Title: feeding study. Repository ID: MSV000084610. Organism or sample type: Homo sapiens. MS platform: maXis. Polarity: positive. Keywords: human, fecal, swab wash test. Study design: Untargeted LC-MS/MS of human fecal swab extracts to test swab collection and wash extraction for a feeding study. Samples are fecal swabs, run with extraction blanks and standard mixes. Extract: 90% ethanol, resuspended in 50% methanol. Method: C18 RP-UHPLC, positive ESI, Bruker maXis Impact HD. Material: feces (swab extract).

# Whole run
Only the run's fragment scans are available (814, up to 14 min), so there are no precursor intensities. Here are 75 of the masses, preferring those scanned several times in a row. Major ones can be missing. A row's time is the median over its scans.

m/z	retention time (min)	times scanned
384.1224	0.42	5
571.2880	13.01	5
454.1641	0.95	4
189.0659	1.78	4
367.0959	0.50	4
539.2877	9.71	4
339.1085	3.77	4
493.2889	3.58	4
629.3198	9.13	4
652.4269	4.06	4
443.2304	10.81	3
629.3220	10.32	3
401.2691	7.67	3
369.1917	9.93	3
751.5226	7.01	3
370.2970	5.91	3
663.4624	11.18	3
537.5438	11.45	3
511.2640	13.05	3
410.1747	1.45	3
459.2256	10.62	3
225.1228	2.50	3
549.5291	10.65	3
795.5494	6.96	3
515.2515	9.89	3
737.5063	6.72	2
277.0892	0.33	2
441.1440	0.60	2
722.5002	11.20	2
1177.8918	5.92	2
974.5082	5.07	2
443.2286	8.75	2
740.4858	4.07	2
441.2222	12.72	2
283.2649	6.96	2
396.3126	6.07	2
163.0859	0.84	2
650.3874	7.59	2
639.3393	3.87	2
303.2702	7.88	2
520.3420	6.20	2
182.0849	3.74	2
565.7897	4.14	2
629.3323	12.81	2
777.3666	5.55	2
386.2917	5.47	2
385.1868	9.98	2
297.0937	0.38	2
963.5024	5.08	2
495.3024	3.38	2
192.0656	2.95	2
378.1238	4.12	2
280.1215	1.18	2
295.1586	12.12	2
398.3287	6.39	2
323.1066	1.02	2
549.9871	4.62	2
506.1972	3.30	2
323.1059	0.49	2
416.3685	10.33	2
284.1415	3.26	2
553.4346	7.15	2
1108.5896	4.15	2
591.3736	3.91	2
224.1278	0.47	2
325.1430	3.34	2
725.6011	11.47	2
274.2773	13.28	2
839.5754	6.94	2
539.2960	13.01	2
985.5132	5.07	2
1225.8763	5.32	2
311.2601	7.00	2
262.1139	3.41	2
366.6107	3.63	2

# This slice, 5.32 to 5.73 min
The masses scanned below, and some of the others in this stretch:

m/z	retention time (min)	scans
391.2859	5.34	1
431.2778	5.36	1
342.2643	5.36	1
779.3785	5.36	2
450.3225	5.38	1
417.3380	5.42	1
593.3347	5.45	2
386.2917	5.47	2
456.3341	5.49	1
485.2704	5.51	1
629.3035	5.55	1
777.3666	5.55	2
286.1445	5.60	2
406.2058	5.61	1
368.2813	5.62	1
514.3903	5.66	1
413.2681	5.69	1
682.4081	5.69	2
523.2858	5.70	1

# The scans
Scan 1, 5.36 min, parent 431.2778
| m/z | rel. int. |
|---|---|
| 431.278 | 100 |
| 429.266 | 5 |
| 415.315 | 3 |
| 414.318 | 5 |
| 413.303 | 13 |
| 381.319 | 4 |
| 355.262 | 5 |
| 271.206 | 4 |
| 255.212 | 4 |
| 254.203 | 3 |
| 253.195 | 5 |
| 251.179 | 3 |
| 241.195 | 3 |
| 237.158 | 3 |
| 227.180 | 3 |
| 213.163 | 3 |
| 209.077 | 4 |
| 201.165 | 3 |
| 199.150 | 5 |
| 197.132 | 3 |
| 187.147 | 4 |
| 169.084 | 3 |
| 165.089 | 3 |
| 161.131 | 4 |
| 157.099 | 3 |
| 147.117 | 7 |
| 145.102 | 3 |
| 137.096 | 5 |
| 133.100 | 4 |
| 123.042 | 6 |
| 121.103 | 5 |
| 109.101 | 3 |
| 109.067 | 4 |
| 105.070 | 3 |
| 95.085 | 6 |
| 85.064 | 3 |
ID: Ion formula probably C24H40NaO5+. This scan alone may not settle the call.
Peak formulas, by exact mass: 431.278 = precursor; 271.206 = C19H27O+; 255.212 = C19H27+; 227.180 = C17H23+; 209.077 = C9H14NaO4+; 201.165 = C15H21+; 199.150 = C15H19+; 169.084 = C7H14NaO3+; 165.089 = C8H14NaO2+; 147.117 = C11H15+; 145.102 = C11H13+; 137.096 = C9H13O+; 133.100 = C10H13+; 123.042 = C5H8NaO2+; 121.103 = C9H13+; 109.101 = C8H13+; 105.070 = C8H9+; 95.085 = C7H11+; 85.064 = C5H9O+

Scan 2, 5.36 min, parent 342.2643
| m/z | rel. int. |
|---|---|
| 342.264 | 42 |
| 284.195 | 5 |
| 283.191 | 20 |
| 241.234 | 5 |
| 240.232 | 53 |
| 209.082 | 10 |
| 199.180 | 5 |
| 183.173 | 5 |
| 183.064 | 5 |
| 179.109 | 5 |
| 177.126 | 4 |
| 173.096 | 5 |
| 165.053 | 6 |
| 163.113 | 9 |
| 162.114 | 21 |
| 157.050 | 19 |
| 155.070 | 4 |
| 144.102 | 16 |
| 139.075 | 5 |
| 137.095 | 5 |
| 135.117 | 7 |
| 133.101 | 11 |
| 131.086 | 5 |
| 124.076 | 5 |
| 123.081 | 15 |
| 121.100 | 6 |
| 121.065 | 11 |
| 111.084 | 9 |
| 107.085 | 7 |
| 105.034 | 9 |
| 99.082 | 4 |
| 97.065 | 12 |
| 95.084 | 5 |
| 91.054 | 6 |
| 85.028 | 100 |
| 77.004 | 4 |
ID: acylcarnitine; CAR 12:1; C19H35NO4; [M+H]+.
Peak formulas, by exact mass: 342.264 = precursor; 283.191 = C16H27O4+ (loss of C3H9N); 240.232 = C15H30NO+; 183.173 = C12H23O+; 183.064 = C9H11O4+; 173.096 = C12H13O+; 163.113 = C11H15O+; 162.114 = C7H16NO3+; 157.050 = C7H9O4+; 155.070 = C8H11O3+; 144.102 = C7H14NO2+; 139.075 = C8H11O2+; 135.117 = C10H15+; 133.101 = C10H13+; 131.086 = C10H11+; 124.076 = C7H10NO+; 121.065 = C8H9O+; 107.085 = C8H11+; 105.034 = C7H5O+; 99.082 = C6H11O+; 97.065 = C6H9O+; 91.054 = C7H7+; 85.028 = C4H5O2+

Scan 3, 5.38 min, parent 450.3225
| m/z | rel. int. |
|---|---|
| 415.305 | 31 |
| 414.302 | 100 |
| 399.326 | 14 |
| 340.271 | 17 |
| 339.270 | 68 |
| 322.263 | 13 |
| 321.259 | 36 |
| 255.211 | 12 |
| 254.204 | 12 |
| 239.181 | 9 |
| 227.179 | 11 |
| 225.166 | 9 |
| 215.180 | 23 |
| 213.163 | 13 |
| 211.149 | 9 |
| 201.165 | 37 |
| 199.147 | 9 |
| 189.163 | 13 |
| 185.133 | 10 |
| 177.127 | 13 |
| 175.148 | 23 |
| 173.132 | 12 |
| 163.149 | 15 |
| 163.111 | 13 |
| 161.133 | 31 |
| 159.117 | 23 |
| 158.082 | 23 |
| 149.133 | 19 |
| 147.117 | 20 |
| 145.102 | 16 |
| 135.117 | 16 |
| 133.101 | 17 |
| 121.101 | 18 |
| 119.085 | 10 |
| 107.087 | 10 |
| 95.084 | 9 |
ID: [M+H]+ of C26H43NO5, probably Glycoursodeoxycholic acid, CC(CCC(=O)NCC(=O)O)C1CCC2C3C(O)CC4CC(O)CCC4(C)C3CCC12C. Likely class: Steroids and steroid derivatives.
Candidates for C26H43NO5 [M+H]+, with the chance of each: Glycoursodeoxycholic acid, CC(CCC(=O)NCC(=O)O)C1CCC2C3C(O)CC4CC(O)CCC4(C)C3CCC12C (0.83); glycodeoxycholic acid, CC(CCC(=O)NCC(=O)O)C1CCC2C3CCC4CC(O)CCC4(C)C3CC(O)C12C (0.03); other (0.14)
Peak formulas, by exact mass: 414.302 = C26H40NO3+ (loss of 2 H2O); 339.270 = C24H35O+; 321.259 = C24H33+; 255.211 = C19H27+; 239.181 = C18H23+; 227.179 = C17H23+; 225.166 = C17H21+; 215.180 = C16H23+; 213.163 = C16H21+; 211.149 = C16H19+; 201.165 = C15H21+; 199.147 = C15H19+; 189.163 = C14H21+; 185.133 = C14H17+; 177.127 = C12H17O+; 175.148 = C13H19+; 173.132 = C13H17+; 163.149 = C12H19+; 163.111 = C11H15O+; 161.133 = C12H17+; 159.117 = C12H15+; 158.082 = C7H12NO3+ from *C(C)CCC(=O)NCC(=O)O; 149.133 = C11H17+; 147.117 = C11H15+; 145.102 = C11H13+; 135.117 = C10H15+; 133.101 = C10H13+; 121.101 = C9H13+; 119.085 = C9H11+; 107.087 = C8H11+

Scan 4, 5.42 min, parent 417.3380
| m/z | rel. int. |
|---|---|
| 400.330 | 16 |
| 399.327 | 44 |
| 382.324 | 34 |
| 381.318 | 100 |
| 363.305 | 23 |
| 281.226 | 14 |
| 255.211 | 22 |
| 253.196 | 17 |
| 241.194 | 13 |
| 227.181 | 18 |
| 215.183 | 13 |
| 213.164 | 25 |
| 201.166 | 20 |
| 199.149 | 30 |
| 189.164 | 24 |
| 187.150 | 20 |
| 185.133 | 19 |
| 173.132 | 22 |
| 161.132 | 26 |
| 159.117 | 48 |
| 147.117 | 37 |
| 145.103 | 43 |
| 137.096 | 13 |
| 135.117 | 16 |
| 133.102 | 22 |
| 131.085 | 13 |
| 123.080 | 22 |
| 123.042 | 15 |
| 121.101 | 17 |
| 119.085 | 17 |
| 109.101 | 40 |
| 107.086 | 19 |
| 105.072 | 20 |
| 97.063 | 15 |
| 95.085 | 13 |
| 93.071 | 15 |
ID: [M+H-2H2O]+, C27H48O5, CC(CCCC(C)(O)CO)C1CCC2C3C(O)CC4CC(O)CCC4(C)C3CC(O)C12C, 5beta-Bufol [level 2] Ambiguous: CC(CO)C(O)CCC(C)C1CCC2C3C(O)CC4CC(O)CCC4(C)C3CC(O)C12C fits too. (Steroids and steroid derivatives).
Peak formulas, by exact mass: 399.327 = C27H43O2+ (loss of H2O); 381.318 = C27H41O+ (loss of 2 H2O); 363.305 = C27H39+ (loss of 3 H2O); 255.211 = C19H27+; 241.194 = C18H25+; 227.181 = C17H23+; 213.164 = C16H21+; 201.166 = C15H21+; 199.149 = C15H19+; 189.164 = C14H21+; 187.150 = C14H19+; 185.133 = C14H17+; 173.132 = C13H17+; 161.132 = C12H17+; 159.117 = C12H15+; 147.117 = C11H15+; 145.103 = C11H13+; 135.117 = C10H15+; 133.102 = C10H13+; 131.085 = C10H11+; 121.101 = C9H13+; 119.085 = C9H11+; 109.101 = C8H13+; 107.086 = C8H11+; 95.085 = C7H11+

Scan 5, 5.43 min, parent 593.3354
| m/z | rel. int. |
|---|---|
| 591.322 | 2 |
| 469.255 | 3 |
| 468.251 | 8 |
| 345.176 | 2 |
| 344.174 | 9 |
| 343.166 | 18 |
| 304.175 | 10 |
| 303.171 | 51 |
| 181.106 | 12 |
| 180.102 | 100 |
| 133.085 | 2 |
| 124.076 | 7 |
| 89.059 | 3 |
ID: Tentatively Urobilinogen, CCC1=C(C)C(Cc2[nH]c(Cc3[nH]c(CC4NC(=O)C(C)=C4CC)c(C)c3CCC(=O)O)c(CCC(=O)O)c2C)NC1=O (C33H44N4O6, [M+H]+). Likely class: Tetrapyrroles and derivatives.
Candidates for C33H44N4O6 [M+H]+, with the chance of each: Urobilinogen, CCC1=C(C)C(Cc2[nH]c(Cc3[nH]c(CC4NC(=O)C(C)=C4CC)c(C)c3CCC(=O)O)c(CCC(=O)O)c2C)NC1=O (0.69); CCC1=C(C)C(Cc2[nH]c(Cc3[nH]c(CC4NC(=O)C(CC)=C4C)c(C)c3CCC(=O)O)c(CCC(=O)O)c2C)NC1=O (0.06); other (0.25)
Peak formulas, by exact mass: 343.166 = C19H23N2O4+; 303.171 = C17H23N2O3+; 180.102 = C10H14NO2+; 124.076 = C7H10NO+

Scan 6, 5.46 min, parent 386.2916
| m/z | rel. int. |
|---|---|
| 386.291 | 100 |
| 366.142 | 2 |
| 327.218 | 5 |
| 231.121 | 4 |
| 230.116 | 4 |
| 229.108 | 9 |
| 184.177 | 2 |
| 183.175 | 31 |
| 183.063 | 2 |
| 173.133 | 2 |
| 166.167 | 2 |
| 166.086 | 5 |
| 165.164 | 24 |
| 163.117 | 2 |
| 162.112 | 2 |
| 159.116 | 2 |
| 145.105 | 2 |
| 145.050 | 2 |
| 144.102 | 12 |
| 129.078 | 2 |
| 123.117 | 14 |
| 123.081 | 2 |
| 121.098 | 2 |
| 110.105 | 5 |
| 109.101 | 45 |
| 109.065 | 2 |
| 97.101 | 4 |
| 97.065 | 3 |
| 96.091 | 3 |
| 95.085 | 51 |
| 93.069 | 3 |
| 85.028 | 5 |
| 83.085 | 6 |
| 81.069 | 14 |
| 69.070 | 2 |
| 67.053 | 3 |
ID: Ion C21H40NO5+, likely [M+H]+ of C21H39NO5; structure open.
Peak formulas, by exact mass: 386.291 = precursor; 327.218 = C18H31O5+ (loss of C3H9N); 231.121 = C11H19O5+; 229.108 = C11H17O5+; 183.175 = C12H23O+; 166.086 = C9H12NO2+; 165.164 = C12H21+; 145.050 = C6H9O4+; 144.102 = C7H14NO2+; 123.117 = C9H15+; 109.101 = C8H13+; 97.101 = C7H13+; 97.065 = C6H9O+; 95.085 = C7H11+; 93.069 = C7H9+; 85.028 = C4H5O2+; 83.085 = C6H11+; 81.069 = C6H9+; 67.053 = C5H7+

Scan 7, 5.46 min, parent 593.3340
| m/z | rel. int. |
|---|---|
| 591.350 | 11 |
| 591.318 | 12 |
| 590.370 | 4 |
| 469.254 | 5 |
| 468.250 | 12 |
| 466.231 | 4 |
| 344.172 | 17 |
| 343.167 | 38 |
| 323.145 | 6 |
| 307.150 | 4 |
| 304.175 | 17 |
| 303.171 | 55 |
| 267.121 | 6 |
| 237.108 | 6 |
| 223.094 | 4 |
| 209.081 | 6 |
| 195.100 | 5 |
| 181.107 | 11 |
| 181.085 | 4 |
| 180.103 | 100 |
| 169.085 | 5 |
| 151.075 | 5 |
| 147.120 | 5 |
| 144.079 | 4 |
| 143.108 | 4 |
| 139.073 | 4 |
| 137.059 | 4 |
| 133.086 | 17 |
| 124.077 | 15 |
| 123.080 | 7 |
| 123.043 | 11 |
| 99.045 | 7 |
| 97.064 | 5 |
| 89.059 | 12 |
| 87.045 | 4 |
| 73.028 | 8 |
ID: Ion C33H45N4O6+, likely [M+H]+ of C33H44N4O6; structure open. Likely class: Tetrapyrroles and derivatives.
Candidates for C33H44N4O6 [M+H]+, with the chance of each: Urobilinogen, CCC1=C(C)C(Cc2[nH]c(Cc3[nH]c(CC4NC(=O)C(C)=C4CC)c(C)c3CCC(=O)O)c(CCC(=O)O)c2C)NC1=O (0.47); CCC1=C(C)C(Cc2[nH]c(Cc3[nH]c(CC4NC(=O)C(CC)=C4C)c(C)c3CCC(=O)O)c(CCC(=O)O)c2C)NC1=O (0.14); other (0.39)
Peak formulas, by exact mass: 468.250 = C26H34N3O5+; 466.231 = C26H32N3O5+; 343.167 = C19H23N2O4+; 323.145 = C24H19O+; 307.150 = C24H19+; 303.171 = C17H23N2O3+; 237.108 = C8H17N2O6+; 181.085 = C10H13O3+; 180.103 = C10H14NO2+; 151.075 = C9H11O2+; 99.045 = C5H7O2+; 97.064 = C6H9O+; 73.028 = C3H5O2+

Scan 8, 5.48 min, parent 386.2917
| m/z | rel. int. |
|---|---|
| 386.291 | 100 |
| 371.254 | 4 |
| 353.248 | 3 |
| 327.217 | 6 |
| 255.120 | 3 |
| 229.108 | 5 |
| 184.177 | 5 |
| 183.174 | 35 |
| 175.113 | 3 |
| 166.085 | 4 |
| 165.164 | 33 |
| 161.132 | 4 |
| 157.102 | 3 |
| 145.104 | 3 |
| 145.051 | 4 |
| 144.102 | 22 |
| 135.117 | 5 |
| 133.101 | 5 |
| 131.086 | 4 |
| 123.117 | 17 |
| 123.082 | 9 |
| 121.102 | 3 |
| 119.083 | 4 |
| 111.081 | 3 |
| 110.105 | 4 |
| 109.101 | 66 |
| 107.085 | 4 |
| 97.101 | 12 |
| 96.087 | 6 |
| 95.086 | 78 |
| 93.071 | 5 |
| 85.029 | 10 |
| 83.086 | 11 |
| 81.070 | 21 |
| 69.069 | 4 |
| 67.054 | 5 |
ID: Ion C21H40NO5+, likely [M+H]+ of C21H39NO5; structure open.
Peak formulas, by exact mass: 386.291 = precursor; 327.217 = C18H31O5+ (loss of C3H9N); 229.108 = C11H17O5+; 183.174 = C12H23O+; 175.113 = C12H15O+; 166.085 = C9H12NO2+; 165.164 = C12H21+; 161.132 = C12H17+; 157.102 = C12H13+; 145.051 = C6H9O4+; 144.102 = C7H14NO2+; 135.117 = C10H15+; 133.101 = C10H13+; 131.086 = C10H11+; 123.117 = C9H15+; 121.102 = C9H13+; 111.081 = C7H11O+; 109.101 = C8H13+; 107.085 = C8H11+; 97.101 = C7H13+; 95.086 = C7H11+; 93.071 = C7H9+; 85.029 = C4H5O2+; 83.086 = C6H11+; 81.070 = C6H9+; 69.069 = C5H9+; 67.054 = C5H7+

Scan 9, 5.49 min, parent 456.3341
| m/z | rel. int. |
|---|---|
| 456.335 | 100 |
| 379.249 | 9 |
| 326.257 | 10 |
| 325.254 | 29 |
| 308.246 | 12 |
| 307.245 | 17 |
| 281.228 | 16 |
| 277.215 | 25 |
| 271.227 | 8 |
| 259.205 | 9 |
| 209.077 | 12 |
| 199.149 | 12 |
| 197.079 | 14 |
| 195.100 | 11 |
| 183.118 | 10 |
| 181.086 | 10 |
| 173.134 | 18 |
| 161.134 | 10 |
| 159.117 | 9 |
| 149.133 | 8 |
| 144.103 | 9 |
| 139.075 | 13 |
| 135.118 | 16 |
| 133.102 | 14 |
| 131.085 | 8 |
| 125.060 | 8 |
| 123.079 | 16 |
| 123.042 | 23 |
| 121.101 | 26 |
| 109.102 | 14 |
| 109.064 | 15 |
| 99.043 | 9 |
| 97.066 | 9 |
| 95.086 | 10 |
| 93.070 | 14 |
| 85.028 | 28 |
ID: Level 3: CAR 18:2;O2 | C25H45NO6 | [M+H]+.
Peak formulas, by exact mass: 456.335 = precursor; 379.249 = C22H35O5+; 325.254 = C23H33O+; 308.246 = C15H34NO5+; 307.245 = C23H31+; 277.215 = C18H29O2+; 271.227 = C16H31O3+; 199.149 = C15H19+; 183.118 = C14H15+; 181.086 = C10H13O3+; 173.134 = C13H17+; 159.117 = C12H15+; 149.133 = C11H17+; 144.103 = C7H14NO2+; 139.075 = C8H11O2+; 135.118 = C10H15+; 133.102 = C10H13+; 131.085 = C10H11+; 125.060 = C7H9O2+; 121.101 = C9H13+; 109.102 = C8H13+; 109.064 = C7H9O+; 99.043 = C5H7O2+; 97.066 = C6H9O+; 95.086 = C7H11+; 93.070 = C7H9+; 85.028 = C4H5O2+

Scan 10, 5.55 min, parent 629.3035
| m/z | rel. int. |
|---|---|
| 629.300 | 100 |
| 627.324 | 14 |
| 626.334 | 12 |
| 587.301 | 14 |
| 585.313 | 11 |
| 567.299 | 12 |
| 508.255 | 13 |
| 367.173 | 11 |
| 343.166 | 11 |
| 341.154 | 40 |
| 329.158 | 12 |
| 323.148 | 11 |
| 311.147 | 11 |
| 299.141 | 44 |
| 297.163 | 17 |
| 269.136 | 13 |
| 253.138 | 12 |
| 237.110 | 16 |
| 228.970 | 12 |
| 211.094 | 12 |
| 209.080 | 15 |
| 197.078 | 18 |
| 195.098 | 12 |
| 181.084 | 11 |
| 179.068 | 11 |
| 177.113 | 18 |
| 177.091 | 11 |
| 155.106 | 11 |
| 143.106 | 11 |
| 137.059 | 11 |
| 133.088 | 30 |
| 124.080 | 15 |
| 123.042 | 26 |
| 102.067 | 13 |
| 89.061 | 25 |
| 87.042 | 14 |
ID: Mass differences fit CO2 to 585.313. Fragments with one fitting formula: 89.061 C4H9O2+. Often a marker: 89.061 (polyethylene glycol unit); isomers are possible.

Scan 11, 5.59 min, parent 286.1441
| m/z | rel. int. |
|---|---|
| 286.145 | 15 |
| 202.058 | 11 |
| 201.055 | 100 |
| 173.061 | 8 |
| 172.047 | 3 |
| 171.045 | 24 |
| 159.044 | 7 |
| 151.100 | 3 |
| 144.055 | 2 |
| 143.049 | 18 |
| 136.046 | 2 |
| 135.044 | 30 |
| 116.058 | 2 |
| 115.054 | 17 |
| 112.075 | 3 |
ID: [M+H]+, C17H19NO3, O=C(C=CC=Cc1ccc2c(c1)OCO2)N1CCCCC1, Piperine [level 2]. Compound class: Alkaloids and derivatives.
Peak formulas, by exact mass: 286.145 = precursor; 201.055 = C12H9O3+ from *C(=O)C=CC=Cc1ccc2c(c1)OCO2; 173.061 = C11H9O2+ from *C=CC=Cc1ccc2c(c1)OCO2; 171.045 = C11H7O2+; 159.044 = C10H7O2+; 143.049 = C10H7O+; 135.044 = C8H7O2+; 115.054 = C9H7+

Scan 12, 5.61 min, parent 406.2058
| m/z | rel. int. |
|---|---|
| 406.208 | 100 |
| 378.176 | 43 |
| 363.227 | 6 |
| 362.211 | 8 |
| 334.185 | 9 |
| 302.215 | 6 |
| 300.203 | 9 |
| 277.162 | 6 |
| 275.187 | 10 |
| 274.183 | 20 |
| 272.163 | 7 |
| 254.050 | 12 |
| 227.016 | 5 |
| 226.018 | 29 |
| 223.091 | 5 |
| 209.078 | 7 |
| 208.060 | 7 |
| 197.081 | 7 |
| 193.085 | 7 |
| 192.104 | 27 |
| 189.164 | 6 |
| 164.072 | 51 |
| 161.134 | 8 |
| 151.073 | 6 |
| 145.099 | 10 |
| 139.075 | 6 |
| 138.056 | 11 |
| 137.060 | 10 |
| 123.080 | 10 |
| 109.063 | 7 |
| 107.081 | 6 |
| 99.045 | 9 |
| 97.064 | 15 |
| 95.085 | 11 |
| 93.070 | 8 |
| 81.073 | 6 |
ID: Mass differences fit C2H4 to 378.176, C5H7NO3 to 277.162. Fragments with one fitting formula: 138.056 C7H8NO2+, 99.045 C5H7O2+, 95.085 C7H11+, 93.070 C7H9+.

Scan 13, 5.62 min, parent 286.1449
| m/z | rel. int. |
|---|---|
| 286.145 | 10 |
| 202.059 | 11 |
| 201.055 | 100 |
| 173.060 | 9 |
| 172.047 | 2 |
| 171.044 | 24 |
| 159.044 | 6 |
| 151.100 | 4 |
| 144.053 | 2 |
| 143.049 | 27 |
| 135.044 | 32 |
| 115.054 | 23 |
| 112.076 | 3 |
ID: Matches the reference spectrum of Piperine. Formula C17H19NO3, ion [M+H]+, structure O=C(C=CC=Cc1ccc2c(c1)OCO2)N1CCCCC1. Class: Alkaloids and derivatives.
Peak formulas, by exact mass: 286.145 = precursor; 201.055 = C12H9O3+ from *C(=O)C=CC=Cc1ccc2c(c1)OCO2; 173.060 = C11H9O2+ from *C=CC=Cc1ccc2c(c1)OCO2; 171.044 = C11H7O2+; 159.044 = C10H7O2+; 143.049 = C10H7O+; 135.044 = C8H7O2+; 115.054 = C9H7+; 112.076 = C6H10NO+ from *C(=O)N1CCCCC1

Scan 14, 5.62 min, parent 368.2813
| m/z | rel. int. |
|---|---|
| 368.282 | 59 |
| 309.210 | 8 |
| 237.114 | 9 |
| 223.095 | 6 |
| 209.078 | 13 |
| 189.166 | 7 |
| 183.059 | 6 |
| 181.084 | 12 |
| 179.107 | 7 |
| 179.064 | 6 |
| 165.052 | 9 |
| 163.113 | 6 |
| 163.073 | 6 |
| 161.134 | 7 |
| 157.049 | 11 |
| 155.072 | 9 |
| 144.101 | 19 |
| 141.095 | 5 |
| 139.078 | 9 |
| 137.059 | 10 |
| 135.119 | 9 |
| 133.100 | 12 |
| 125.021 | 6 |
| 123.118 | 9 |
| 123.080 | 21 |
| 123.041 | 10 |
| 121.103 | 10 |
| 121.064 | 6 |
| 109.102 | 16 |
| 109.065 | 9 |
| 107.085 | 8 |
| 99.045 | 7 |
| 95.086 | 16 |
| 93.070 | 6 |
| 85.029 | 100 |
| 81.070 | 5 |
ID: [M+H]+ of CAR 14:2, C21H37NO4 (rule-based lipid annotation).
Peak formulas, by exact mass: 368.282 = precursor; 179.107 = C11H15O2+; 163.113 = C11H15O+; 161.134 = C12H17+; 157.049 = C7H9O4+; 155.072 = C8H11O3+; 144.101 = C7H14NO2+; 137.059 = C8H9O2+; 133.100 = C10H13+; 123.118 = C9H15+; 121.064 = C8H9O+; 109.102 = C8H13+; 109.065 = C7H9O+; 107.085 = C8H11+; 99.045 = C5H7O2+; 95.086 = C7H11+; 93.070 = C7H9+; 85.029 = C4H5O2+; 81.070 = C6H9+

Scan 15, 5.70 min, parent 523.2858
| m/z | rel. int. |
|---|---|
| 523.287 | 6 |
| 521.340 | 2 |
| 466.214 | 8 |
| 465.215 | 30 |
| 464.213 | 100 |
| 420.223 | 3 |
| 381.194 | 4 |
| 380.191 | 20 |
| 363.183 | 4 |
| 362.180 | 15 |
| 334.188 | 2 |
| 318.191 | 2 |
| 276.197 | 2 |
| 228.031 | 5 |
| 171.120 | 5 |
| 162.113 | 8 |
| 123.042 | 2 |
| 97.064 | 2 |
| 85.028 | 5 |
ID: Mass differences fit C3H9N to 464.213. Ranked ion formulas (unconfirmed): C27H43N2O6S+, score 0.14.

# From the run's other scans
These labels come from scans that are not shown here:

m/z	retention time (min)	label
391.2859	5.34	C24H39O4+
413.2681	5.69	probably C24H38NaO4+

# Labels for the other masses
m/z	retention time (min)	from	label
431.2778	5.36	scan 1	tentatively C24H40NaO5+
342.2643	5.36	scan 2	CAR 12:1, C19H35NO4 [M+H]+
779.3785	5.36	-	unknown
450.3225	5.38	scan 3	likely Glycoursodeoxycholic acid, C26H43NO5 [M+H]+
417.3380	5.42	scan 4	putatively 5beta-Bufol or an isomer, C27H48O5 [M+H-2H2O]+
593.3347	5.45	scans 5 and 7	tentatively Urobilinogen, C33H44N4O6 [M+H]+
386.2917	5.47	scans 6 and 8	probably C21H39NO5 [M+H]+
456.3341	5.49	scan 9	CAR 18:2;O2, C25H45NO6 [M+H]+
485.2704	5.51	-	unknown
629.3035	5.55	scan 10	unknown
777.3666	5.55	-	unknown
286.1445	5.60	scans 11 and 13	putatively Piperine, C17H19NO3 [M+H]+
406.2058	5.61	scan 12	unknown
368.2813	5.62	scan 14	CAR 14:2, C21H37NO4 [M+H]+
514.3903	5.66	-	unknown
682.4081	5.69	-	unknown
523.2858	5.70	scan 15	unknown